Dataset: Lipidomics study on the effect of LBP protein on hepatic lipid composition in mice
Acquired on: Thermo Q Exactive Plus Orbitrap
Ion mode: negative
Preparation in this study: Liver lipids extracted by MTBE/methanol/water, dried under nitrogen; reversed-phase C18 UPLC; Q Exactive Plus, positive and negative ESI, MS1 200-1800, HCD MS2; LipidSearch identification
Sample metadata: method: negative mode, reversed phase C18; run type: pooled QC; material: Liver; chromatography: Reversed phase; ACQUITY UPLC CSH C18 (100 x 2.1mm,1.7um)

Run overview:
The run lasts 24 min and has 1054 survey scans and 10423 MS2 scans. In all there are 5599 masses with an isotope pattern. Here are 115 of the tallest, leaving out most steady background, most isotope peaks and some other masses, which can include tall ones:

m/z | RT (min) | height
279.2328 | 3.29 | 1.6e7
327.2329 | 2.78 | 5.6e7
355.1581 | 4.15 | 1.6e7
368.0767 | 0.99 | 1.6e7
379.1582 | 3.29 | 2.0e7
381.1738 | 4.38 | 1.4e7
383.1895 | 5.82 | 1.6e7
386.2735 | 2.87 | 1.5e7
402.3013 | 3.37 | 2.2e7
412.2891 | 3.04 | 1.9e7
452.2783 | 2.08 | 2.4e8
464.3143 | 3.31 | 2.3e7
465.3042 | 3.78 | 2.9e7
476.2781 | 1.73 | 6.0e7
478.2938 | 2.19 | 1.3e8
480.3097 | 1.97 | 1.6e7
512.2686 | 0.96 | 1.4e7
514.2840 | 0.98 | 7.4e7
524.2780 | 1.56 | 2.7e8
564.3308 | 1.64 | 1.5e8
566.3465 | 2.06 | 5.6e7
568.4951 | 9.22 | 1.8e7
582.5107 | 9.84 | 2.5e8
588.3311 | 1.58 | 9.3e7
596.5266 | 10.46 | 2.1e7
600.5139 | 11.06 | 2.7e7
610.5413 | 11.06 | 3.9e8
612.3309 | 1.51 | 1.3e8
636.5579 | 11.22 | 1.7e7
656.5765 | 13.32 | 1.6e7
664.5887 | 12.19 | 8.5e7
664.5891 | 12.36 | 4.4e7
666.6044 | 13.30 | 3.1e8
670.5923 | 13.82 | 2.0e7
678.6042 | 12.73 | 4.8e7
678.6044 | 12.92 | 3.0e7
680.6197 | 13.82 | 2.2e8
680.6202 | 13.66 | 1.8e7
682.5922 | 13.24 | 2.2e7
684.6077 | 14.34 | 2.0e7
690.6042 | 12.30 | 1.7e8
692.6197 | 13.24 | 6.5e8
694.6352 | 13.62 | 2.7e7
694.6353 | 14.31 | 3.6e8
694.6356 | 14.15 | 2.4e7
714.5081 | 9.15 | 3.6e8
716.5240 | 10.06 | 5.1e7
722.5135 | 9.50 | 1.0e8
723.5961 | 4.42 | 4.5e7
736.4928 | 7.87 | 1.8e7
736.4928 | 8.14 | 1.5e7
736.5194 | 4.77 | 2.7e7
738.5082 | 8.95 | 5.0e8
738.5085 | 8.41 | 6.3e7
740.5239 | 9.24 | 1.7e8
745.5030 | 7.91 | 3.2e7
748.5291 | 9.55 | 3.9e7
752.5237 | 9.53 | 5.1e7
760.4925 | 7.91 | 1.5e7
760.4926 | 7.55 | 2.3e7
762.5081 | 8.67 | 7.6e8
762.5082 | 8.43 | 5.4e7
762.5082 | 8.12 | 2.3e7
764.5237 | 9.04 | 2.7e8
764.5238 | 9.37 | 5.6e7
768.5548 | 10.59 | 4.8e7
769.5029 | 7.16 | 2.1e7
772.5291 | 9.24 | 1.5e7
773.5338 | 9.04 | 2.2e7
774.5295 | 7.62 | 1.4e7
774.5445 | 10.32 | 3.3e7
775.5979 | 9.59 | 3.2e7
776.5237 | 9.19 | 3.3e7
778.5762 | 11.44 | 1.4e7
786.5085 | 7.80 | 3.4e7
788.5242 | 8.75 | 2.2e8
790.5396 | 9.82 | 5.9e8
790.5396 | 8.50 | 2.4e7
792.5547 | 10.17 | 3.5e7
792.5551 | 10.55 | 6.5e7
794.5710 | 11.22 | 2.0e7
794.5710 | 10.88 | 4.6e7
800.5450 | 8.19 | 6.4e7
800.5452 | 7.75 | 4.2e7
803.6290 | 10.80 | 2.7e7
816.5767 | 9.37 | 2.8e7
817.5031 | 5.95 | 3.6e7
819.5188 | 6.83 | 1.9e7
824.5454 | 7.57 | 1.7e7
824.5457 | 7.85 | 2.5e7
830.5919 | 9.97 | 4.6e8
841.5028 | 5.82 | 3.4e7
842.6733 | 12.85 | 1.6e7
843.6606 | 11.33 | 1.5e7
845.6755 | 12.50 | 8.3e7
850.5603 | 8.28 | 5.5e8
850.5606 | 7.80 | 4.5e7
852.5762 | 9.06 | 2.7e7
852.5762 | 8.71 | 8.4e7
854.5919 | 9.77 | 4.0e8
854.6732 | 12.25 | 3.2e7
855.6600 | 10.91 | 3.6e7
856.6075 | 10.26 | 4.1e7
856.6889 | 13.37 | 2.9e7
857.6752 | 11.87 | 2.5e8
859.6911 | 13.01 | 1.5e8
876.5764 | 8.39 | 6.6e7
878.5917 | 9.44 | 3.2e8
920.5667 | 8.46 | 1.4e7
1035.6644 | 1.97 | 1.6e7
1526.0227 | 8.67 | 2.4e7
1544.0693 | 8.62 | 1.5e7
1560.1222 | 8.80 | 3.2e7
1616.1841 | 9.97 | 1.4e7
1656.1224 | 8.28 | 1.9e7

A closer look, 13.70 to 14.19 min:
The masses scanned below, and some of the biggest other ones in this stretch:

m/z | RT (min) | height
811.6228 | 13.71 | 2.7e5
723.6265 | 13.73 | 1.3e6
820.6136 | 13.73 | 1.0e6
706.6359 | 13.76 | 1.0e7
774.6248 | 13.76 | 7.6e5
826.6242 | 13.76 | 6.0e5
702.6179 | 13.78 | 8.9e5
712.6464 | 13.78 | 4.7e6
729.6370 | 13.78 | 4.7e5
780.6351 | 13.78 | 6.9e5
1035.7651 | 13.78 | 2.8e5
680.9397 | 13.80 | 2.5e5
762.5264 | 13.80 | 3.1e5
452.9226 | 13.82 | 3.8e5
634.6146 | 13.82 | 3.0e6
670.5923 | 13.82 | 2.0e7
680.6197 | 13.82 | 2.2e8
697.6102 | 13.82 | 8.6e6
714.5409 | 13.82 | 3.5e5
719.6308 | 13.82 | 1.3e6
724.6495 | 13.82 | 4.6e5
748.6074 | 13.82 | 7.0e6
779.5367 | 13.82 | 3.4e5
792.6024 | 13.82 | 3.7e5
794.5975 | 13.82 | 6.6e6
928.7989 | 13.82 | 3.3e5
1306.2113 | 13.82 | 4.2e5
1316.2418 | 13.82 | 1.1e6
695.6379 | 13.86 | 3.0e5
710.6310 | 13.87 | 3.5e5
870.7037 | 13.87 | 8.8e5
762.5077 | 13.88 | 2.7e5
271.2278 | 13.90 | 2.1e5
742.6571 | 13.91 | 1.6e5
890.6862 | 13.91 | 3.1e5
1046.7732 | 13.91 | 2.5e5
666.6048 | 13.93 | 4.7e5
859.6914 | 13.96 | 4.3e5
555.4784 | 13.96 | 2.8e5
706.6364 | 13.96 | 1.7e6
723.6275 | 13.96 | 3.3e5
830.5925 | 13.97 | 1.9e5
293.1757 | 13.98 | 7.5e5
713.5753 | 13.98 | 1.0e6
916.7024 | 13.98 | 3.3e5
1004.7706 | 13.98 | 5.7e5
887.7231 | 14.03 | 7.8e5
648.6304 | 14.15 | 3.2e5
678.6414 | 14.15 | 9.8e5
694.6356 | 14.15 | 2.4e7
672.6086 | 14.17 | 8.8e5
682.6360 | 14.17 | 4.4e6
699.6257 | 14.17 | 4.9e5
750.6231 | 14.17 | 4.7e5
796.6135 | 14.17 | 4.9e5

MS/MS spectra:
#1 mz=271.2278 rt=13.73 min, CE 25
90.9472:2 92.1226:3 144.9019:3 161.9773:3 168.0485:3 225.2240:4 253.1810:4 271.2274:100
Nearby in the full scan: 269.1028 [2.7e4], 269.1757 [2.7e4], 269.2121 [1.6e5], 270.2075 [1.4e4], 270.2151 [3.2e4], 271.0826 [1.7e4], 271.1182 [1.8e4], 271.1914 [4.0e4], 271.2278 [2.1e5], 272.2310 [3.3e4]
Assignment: Ion formula C16H31O3-; adduct and structure open. This scan alone may not settle the call.

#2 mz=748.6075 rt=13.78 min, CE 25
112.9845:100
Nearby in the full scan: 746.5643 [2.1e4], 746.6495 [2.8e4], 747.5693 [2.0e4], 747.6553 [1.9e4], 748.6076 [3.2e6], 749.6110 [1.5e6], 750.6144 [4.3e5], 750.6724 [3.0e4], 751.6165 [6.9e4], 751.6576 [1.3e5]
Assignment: Likely the lipid Cer 41:1;O2 (C41H81NO3, [M+CF3COO]-). This ion alone may not settle the call. (p = 0.85).
Peak assignments: m/z 112.9845 C2F3O2-

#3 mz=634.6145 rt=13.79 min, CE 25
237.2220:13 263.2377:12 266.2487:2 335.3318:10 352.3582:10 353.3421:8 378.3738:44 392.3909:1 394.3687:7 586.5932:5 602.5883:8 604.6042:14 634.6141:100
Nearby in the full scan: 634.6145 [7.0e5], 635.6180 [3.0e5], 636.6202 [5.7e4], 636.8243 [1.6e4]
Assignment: Appears at about the same time as scan 2, and together they fit one molecule, C41H81NO3, as [M+CF3COO]- there and [M-H]- here. That would make the ion C41H80NO3-.
Peak assignments: m/z 237.2220 C16H29O-; m/z 263.2377 C18H31O-; m/z 266.2487 C17H32NO-; m/z 335.3318 C23H43O-; m/z 352.3582 C23H46NO-; m/z 353.3421 C23H45O2-; m/z 378.3738 C25H48NO-; m/z 394.3687 C25H48NO2-; m/z 586.5932 C40H76NO- (CH4O2 lost); m/z 602.5883 C40H76NO2- (CH4O lost); m/z 604.6042 C40H78NO2- (CH2O lost); m/z 634.6141 precursor

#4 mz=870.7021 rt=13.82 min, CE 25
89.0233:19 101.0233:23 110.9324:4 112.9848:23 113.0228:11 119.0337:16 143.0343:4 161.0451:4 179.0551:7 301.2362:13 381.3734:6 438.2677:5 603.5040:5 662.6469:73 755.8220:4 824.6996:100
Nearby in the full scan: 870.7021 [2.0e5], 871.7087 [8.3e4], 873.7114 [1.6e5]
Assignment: Ion formula C50H96NO10-; adduct and structure open. (p = 0.99). Likely class: Sphingolipids.
Peak assignments: m/z 101.0233 C4H5O3-; m/z 143.0343 C6H7O4-; m/z 161.0451 C6H9O5-; m/z 179.0551 C6H11O6-; m/z 381.3734 C25H49O2-; m/z 662.6469 C43H84NO3-; m/z 824.6996 C49H94NO8- (CH2O2 lost)

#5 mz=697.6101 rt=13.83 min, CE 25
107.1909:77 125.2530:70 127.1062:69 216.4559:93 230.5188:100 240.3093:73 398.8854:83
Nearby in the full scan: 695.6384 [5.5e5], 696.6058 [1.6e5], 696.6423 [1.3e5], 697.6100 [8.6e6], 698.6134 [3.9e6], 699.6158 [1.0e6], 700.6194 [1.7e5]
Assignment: Appears at about the same time as scan 2, and together they fit one molecule, C41H81NO3, as [M+CF3COO]- there and [M+NO3]- here. Going by this scan only: Likely inorganic or metal-containing ion. This scan alone may not settle the call. (p = 0.78)

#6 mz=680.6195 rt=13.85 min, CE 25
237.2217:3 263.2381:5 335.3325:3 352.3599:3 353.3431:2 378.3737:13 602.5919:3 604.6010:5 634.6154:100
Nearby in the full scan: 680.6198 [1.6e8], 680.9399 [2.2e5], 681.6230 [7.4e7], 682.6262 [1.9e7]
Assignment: Comes out with scan 2, and together they fit one molecule, C41H81NO3, as [M+CF3COO]- there and [M+HCOO]- here. That would make the ion C42H82NO5-.
Peak assignments: m/z 263.2381 C18H31O-; m/z 378.3737 C25H48NO-; m/z 634.6154 C41H80NO3- (CH2O2 lost)

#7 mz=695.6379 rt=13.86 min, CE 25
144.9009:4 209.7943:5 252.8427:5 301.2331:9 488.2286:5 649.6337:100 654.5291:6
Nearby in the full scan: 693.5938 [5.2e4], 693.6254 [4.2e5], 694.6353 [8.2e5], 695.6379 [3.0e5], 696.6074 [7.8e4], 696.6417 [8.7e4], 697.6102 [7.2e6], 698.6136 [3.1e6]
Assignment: Tentative composition C43H84NO5-. What was isolated is the M+1 isotope of that ion.

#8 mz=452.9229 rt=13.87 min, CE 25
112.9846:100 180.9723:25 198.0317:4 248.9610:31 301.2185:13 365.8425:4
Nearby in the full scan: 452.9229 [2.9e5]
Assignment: Likely inorganic or metal-containing ion. (p = 0.80)

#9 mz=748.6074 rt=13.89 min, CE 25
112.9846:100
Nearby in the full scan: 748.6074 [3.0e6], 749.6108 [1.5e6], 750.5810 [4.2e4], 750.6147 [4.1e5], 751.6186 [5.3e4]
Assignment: Likely the lipid Cer 41:1;O2 (C41H81NO3, [M+CF3COO]-). This ion alone may not settle the call. (p = 0.87).
Peak assignments: m/z 112.9846 C2F3O2-

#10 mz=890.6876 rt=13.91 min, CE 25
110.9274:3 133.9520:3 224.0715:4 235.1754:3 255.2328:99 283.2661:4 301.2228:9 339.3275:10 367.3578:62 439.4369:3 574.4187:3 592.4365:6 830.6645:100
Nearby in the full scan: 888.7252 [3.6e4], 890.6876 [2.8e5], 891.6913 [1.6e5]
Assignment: PC 16:0_24:0, C48H96NO8P, [M+HCOO]-; phosphatidylcholine by its class-specific fragments.
Peak assignments: m/z 255.2328 C16H31O2-; m/z 339.3275 C22H43O2-; m/z 367.3578 C24H47O2-; m/z 830.6645 C47H93NO8P- (C2H4O2 lost)

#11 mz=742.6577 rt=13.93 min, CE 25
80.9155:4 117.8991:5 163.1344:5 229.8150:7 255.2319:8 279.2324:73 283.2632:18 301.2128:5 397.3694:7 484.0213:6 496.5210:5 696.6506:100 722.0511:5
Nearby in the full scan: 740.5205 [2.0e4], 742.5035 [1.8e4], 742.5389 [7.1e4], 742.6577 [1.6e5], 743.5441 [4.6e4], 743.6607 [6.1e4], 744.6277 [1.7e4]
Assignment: Ion formula C44H88NO7-; adduct and structure open. (p = 1.00). Likely class: Sphingolipids.
Peak assignments: m/z 163.1344 C8H19O3-; m/z 255.2319 C16H31O2-; m/z 279.2324 C18H31O2-; m/z 283.2632 C18H35O2-; m/z 397.3694 C25H49O3-; m/z 696.6506 C43H86NO5- (CH2O2 lost)

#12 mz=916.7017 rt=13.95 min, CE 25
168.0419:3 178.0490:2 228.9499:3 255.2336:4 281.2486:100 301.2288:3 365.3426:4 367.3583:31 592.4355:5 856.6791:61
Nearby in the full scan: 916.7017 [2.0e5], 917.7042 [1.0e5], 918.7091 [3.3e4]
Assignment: phosphatidylcholine; PC 18:1_24:0; C50H98NO8P; [M+HCOO]-. Chain lengths come from the fragments; sn-positions and double-bond positions are open.
Peak assignments: m/z 255.2336 C16H31O2-; m/z 281.2486 C18H33O2-; m/z 367.3583 C24H47O2-; m/z 592.4355 C31H63NO7P-; m/z 856.6791 C49H95NO8P- (C2H4O2 lost)

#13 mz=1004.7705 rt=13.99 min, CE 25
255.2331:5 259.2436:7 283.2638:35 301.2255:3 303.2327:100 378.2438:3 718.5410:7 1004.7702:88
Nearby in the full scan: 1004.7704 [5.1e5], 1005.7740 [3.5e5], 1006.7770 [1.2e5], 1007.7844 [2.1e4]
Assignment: Likely formula C59H108NO9P ([M-H]-, ion C59H107NO9P-). (p = 0.98). Likely class: Glycerophospholipids.
Peak assignments: m/z 255.2331 C16H31O2-; m/z 259.2436 C19H31-; m/z 283.2638 C18H35O2-; m/z 303.2327 C20H31O2-; m/z 1004.7702 precursor

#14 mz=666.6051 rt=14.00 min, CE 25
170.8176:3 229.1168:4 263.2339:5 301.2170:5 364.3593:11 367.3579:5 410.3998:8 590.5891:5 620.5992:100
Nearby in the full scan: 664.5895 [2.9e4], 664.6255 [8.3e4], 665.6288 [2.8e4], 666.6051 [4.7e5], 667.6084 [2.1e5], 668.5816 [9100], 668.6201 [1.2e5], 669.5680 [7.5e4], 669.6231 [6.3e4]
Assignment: Ion formula C41H80NO5-; adduct and structure open. (p = 1.00).
Peak assignments: m/z 301.2170 C20H29O2-; m/z 367.3579 C24H47O2-; m/z 410.3998 C26H52NO2-; m/z 590.5891 C39H76NO2- (C2H4O3 lost); m/z 620.5992 C40H78NO3- (CH2O2 lost)

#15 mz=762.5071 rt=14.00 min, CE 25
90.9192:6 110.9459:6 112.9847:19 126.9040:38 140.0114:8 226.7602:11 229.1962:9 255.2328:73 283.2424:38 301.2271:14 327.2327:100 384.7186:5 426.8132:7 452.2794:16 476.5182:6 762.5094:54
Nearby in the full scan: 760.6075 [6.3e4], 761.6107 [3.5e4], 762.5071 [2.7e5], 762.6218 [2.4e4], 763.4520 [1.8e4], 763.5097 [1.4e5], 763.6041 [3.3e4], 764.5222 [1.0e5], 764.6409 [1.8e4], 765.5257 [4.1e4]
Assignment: Fragments are those of a phosphatidylethanolamine. Mass fits PE 16:0_22:6, C43H74NO8P, as [M-H]-. Double-bond positions are not determined.
Peak assignments: m/z 140.0114 C2H7NO4P-; m/z 229.1962 C17H25-; m/z 255.2328 C16H31O2-; m/z 283.2424 C21H31-; m/z 327.2327 C22H31O2-; m/z 452.2794 C28H38NO4-; m/z 762.5094 precursor

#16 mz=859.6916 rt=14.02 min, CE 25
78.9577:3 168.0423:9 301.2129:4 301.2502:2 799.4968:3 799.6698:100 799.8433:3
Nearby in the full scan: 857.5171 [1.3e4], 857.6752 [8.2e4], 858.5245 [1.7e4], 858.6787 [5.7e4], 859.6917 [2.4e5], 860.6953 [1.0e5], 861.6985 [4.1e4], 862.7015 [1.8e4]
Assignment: Lipid: SM 42:1;O2 (C47H95N2O6P, [M+HCOO]-). Sum composition; the individual chains are not resolved.
Peak assignments: m/z 168.0423 C4H11NO4P-; m/z 799.6698 C46H92N2O6P- (C2H4O2 lost)

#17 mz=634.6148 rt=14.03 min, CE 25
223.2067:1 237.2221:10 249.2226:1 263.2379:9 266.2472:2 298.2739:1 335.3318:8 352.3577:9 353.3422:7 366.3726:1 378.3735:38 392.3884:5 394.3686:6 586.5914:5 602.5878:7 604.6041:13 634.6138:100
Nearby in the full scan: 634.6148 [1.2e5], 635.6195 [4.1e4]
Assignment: This mass peaks at the same time as that of scan 2, and the two masses fit one molecule, C41H81NO3, as [M+CF3COO]- there and [M-H]- here. The ion is then C41H80NO3-.
Peak assignments: m/z 237.2221 C16H29O-; m/z 263.2379 C18H31O-; m/z 335.3318 C23H43O-; m/z 352.3577 C23H46NO-; m/z 353.3422 C23H45O2-; m/z 378.3735 C25H48NO-; m/z 392.3884 C26H50NO-; m/z 394.3686 C25H48NO2-; m/z 586.5914 C40H76NO- (CH4O2 lost); m/z 602.5878 C40H76NO2- (CH4O lost); m/z 604.6041 C40H78NO2- (CH2O lost); m/z 634.6138 precursor

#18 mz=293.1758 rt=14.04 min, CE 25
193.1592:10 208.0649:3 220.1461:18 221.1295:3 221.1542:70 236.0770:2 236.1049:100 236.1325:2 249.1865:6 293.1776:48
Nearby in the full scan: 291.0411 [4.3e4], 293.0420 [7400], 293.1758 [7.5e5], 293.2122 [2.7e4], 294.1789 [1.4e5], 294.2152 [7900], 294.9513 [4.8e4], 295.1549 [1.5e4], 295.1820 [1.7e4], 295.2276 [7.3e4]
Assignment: Ion formula C17H25O4-; adduct and structure open. (p = 1.00).
Peak assignments: m/z 193.1592 C13H21O-; m/z 220.1461 C14H20O2-•; m/z 221.1542 C14H21O2- (C3H4O2 lost); m/z 236.1049 C13H16O4-•; m/z 249.1865 C16H25O2- (CO2 lost); m/z 293.1776 precursor

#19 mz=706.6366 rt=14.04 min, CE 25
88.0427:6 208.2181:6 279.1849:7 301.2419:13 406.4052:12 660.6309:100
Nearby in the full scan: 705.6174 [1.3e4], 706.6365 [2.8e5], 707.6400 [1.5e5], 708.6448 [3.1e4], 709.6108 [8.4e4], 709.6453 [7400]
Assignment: Ion formula C44H84NO5-; adduct and structure open. (p = 0.93).
Peak assignments: m/z 406.4052 C27H52NO-; m/z 660.6309 C43H82NO3- (CH2O2 lost)

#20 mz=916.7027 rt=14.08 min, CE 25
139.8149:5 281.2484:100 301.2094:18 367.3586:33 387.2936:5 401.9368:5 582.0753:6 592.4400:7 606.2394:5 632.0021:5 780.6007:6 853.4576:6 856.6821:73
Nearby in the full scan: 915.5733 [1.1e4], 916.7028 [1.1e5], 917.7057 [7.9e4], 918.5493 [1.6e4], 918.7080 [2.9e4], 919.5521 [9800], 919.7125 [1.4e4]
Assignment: Lipid: PC 18:1_24:0 (C50H98NO8P, [M+HCOO]-).
Peak assignments: m/z 281.2484 C18H33O2-; m/z 367.3586 C24H47O2-

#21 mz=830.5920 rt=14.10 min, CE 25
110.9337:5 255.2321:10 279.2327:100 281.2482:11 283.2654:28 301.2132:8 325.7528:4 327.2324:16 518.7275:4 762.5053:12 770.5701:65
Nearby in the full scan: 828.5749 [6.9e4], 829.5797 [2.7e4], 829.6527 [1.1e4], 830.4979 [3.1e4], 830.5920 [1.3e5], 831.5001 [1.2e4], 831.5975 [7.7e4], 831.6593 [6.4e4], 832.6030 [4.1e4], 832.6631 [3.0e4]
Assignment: Level 3: PC 36:2 | C44H84NO8P | [M+HCOO]-. Sum composition; the individual chains are not resolved.
Peak assignments: m/z 255.2321 C16H31O2-; m/z 279.2327 C18H31O2-; m/z 281.2482 C18H33O2-; m/z 327.2324 C22H31O2-; m/z 770.5701 C43H81NO8P- (C2H4O2 lost)

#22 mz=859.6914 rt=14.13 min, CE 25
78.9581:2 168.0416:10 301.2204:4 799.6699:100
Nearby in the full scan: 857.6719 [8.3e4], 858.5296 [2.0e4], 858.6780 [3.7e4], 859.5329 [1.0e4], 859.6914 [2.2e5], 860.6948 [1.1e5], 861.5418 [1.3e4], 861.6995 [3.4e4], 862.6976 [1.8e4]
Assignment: sphingomyelin; SM 42:1;O2; C47H95N2O6P; [M+HCOO]-. Only the total of carbons and double bonds is known.
Peak assignments: m/z 799.6699 C46H92N2O6P- (C2H4O2 lost)

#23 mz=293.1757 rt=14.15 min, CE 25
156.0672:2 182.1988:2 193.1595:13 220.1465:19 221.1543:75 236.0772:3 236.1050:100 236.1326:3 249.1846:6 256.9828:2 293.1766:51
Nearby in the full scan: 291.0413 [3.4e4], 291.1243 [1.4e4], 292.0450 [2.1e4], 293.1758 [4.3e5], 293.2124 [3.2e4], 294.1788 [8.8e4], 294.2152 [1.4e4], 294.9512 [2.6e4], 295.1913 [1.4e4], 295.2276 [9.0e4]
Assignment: Ion formula C17H25O4-; adduct and structure open. (p = 1.00).
Peak assignments: m/z 193.1595 C13H21O-; m/z 220.1465 C14H20O2-•; m/z 221.1543 C14H21O2- (C3H4O2 lost); m/z 236.1050 C13H16O4-•; m/z 293.1766 precursor

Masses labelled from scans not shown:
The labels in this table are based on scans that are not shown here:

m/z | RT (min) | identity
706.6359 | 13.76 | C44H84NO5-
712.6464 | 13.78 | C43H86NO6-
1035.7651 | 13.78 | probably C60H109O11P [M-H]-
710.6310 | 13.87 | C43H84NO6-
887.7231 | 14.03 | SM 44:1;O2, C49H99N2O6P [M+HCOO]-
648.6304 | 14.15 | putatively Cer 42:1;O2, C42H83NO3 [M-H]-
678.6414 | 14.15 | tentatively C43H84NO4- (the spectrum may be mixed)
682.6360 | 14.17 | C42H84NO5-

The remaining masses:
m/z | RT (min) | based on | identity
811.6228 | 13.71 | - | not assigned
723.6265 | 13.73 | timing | probably [M+NO3]- of the molecule that gives 706.6359 (C43H83NO3)
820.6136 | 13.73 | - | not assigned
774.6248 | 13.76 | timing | probably [M+HCOO+HCOONa]- of the molecule that gives 706.6359 (C43H83NO3)
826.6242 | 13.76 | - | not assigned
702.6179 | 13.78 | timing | probably [M+Cl]- of the molecule that gives 712.6464 (C42H85NO4)
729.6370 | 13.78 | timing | probably [M+NO3]- of the molecule that gives 712.6464 (C42H85NO4)
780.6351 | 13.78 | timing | probably [M+HCOO+HCOONa]- of the molecule that gives 712.6464 (C42H85NO4)
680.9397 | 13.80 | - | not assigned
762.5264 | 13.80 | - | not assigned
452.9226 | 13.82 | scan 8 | probably an inorganic or metal-containing ion
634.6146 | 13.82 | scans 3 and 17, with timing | probably [M-H]- of the molecule that gives 748.6074 (likely Cer 41:1;O2)
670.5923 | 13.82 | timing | probably [M+Cl]- of the molecule that gives 748.6074 (likely Cer 41:1;O2)
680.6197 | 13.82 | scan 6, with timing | probably [M+HCOO]- of the molecule that gives 748.6074 (likely Cer 41:1;O2)
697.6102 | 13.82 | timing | probably [M+NO3]- of the molecule that gives 748.6074 (likely Cer 41:1;O2)
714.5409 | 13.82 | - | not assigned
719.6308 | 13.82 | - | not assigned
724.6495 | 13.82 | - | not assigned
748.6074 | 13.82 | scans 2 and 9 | likely Cer 41:1;O2, C41H81NO3 [M+CF3COO]-
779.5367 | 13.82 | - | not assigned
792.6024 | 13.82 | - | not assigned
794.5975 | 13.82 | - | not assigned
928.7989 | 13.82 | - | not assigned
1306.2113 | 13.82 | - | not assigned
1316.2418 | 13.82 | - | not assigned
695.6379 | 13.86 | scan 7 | perhaps an isotope peak of C43H84NO5-
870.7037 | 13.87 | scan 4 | C50H96NO10-
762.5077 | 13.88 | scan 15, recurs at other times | PE 16:0_22:6, C43H74NO8P [M-H]- (perhaps background, or a peak's tail)
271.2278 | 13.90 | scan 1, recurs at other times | probably C16H31O3- (perhaps background, or a peak's tail)
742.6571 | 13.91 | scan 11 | C44H88NO7-
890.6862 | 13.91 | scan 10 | PC 16:0_24:0, C48H96NO8P [M+HCOO]-
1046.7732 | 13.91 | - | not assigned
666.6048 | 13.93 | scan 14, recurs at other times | C41H80NO5- (perhaps background, or a peak's tail)
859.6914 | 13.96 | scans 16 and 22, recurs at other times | SM 42:1;O2, C47H95N2O6P [M+HCOO]- (perhaps background, or a peak's tail)
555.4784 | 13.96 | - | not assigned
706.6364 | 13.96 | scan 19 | C44H84NO5-
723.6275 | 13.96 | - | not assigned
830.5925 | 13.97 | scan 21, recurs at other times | PC 36:2, C44H84NO8P [M+HCOO]- (perhaps background, or a peak's tail)
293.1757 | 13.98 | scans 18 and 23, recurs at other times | C17H25O4- (perhaps background, or a peak's tail)
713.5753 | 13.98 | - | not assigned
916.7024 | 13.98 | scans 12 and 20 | PC 18:1_24:0, C50H98NO8P [M+HCOO]-
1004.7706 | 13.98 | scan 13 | probably C59H108NO9P [M-H]-
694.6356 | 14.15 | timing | probably [M+HCOO]- of the molecule that gives 648.6304 (putatively Cer 42:1;O2)
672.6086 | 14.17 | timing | probably [M+Cl]- of the molecule that gives 682.6360 (C41H83NO3)
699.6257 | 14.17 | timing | probably [M+NO3]- of the molecule that gives 682.6360 (C41H83NO3)
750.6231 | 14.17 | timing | probably [M+HCOO+HCOONa]- of the molecule that gives 682.6360 (C41H83NO3)
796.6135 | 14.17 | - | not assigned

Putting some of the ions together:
- At 13.76 min, 3 masses probably come from one molecule, C43H83NO3: 706.6359 [M+HCOO]-, 723.6265 [M+NO3]- and 774.6248 [M+HCOO+HCOONa]-.
- At 13.78 min, 4 masses probably come from one molecule, C42H85NO4: 712.6464 [M+HCOO]-, 702.6179 [M+Cl]-, 729.6370 [M+NO3]- and 780.6351 [M+HCOO+HCOONa]-.
- At 13.82 min, 5 masses probably come from one molecule, likely Cer 41:1;O2 (C41H81NO3): 748.6074 [M+CF3COO]-, 634.6146 [M-H]-, 680.6197 [M+HCOO]-, 670.5923 [M+Cl]- and 697.6102 [M+NO3]-.
- At 14.15 min, 2 masses probably come from one molecule, putatively Cer 42:1;O2 (C42H83NO3): 648.6304 [M-H]- and 694.6356 [M+HCOO]-.
- At 14.17 min, 4 masses probably come from one molecule, C41H83NO3: 682.6360 [M+HCOO]-, 672.6086 [M+Cl]-, 699.6257 [M+NO3]- and 750.6231 [M+HCOO+HCOONa]-.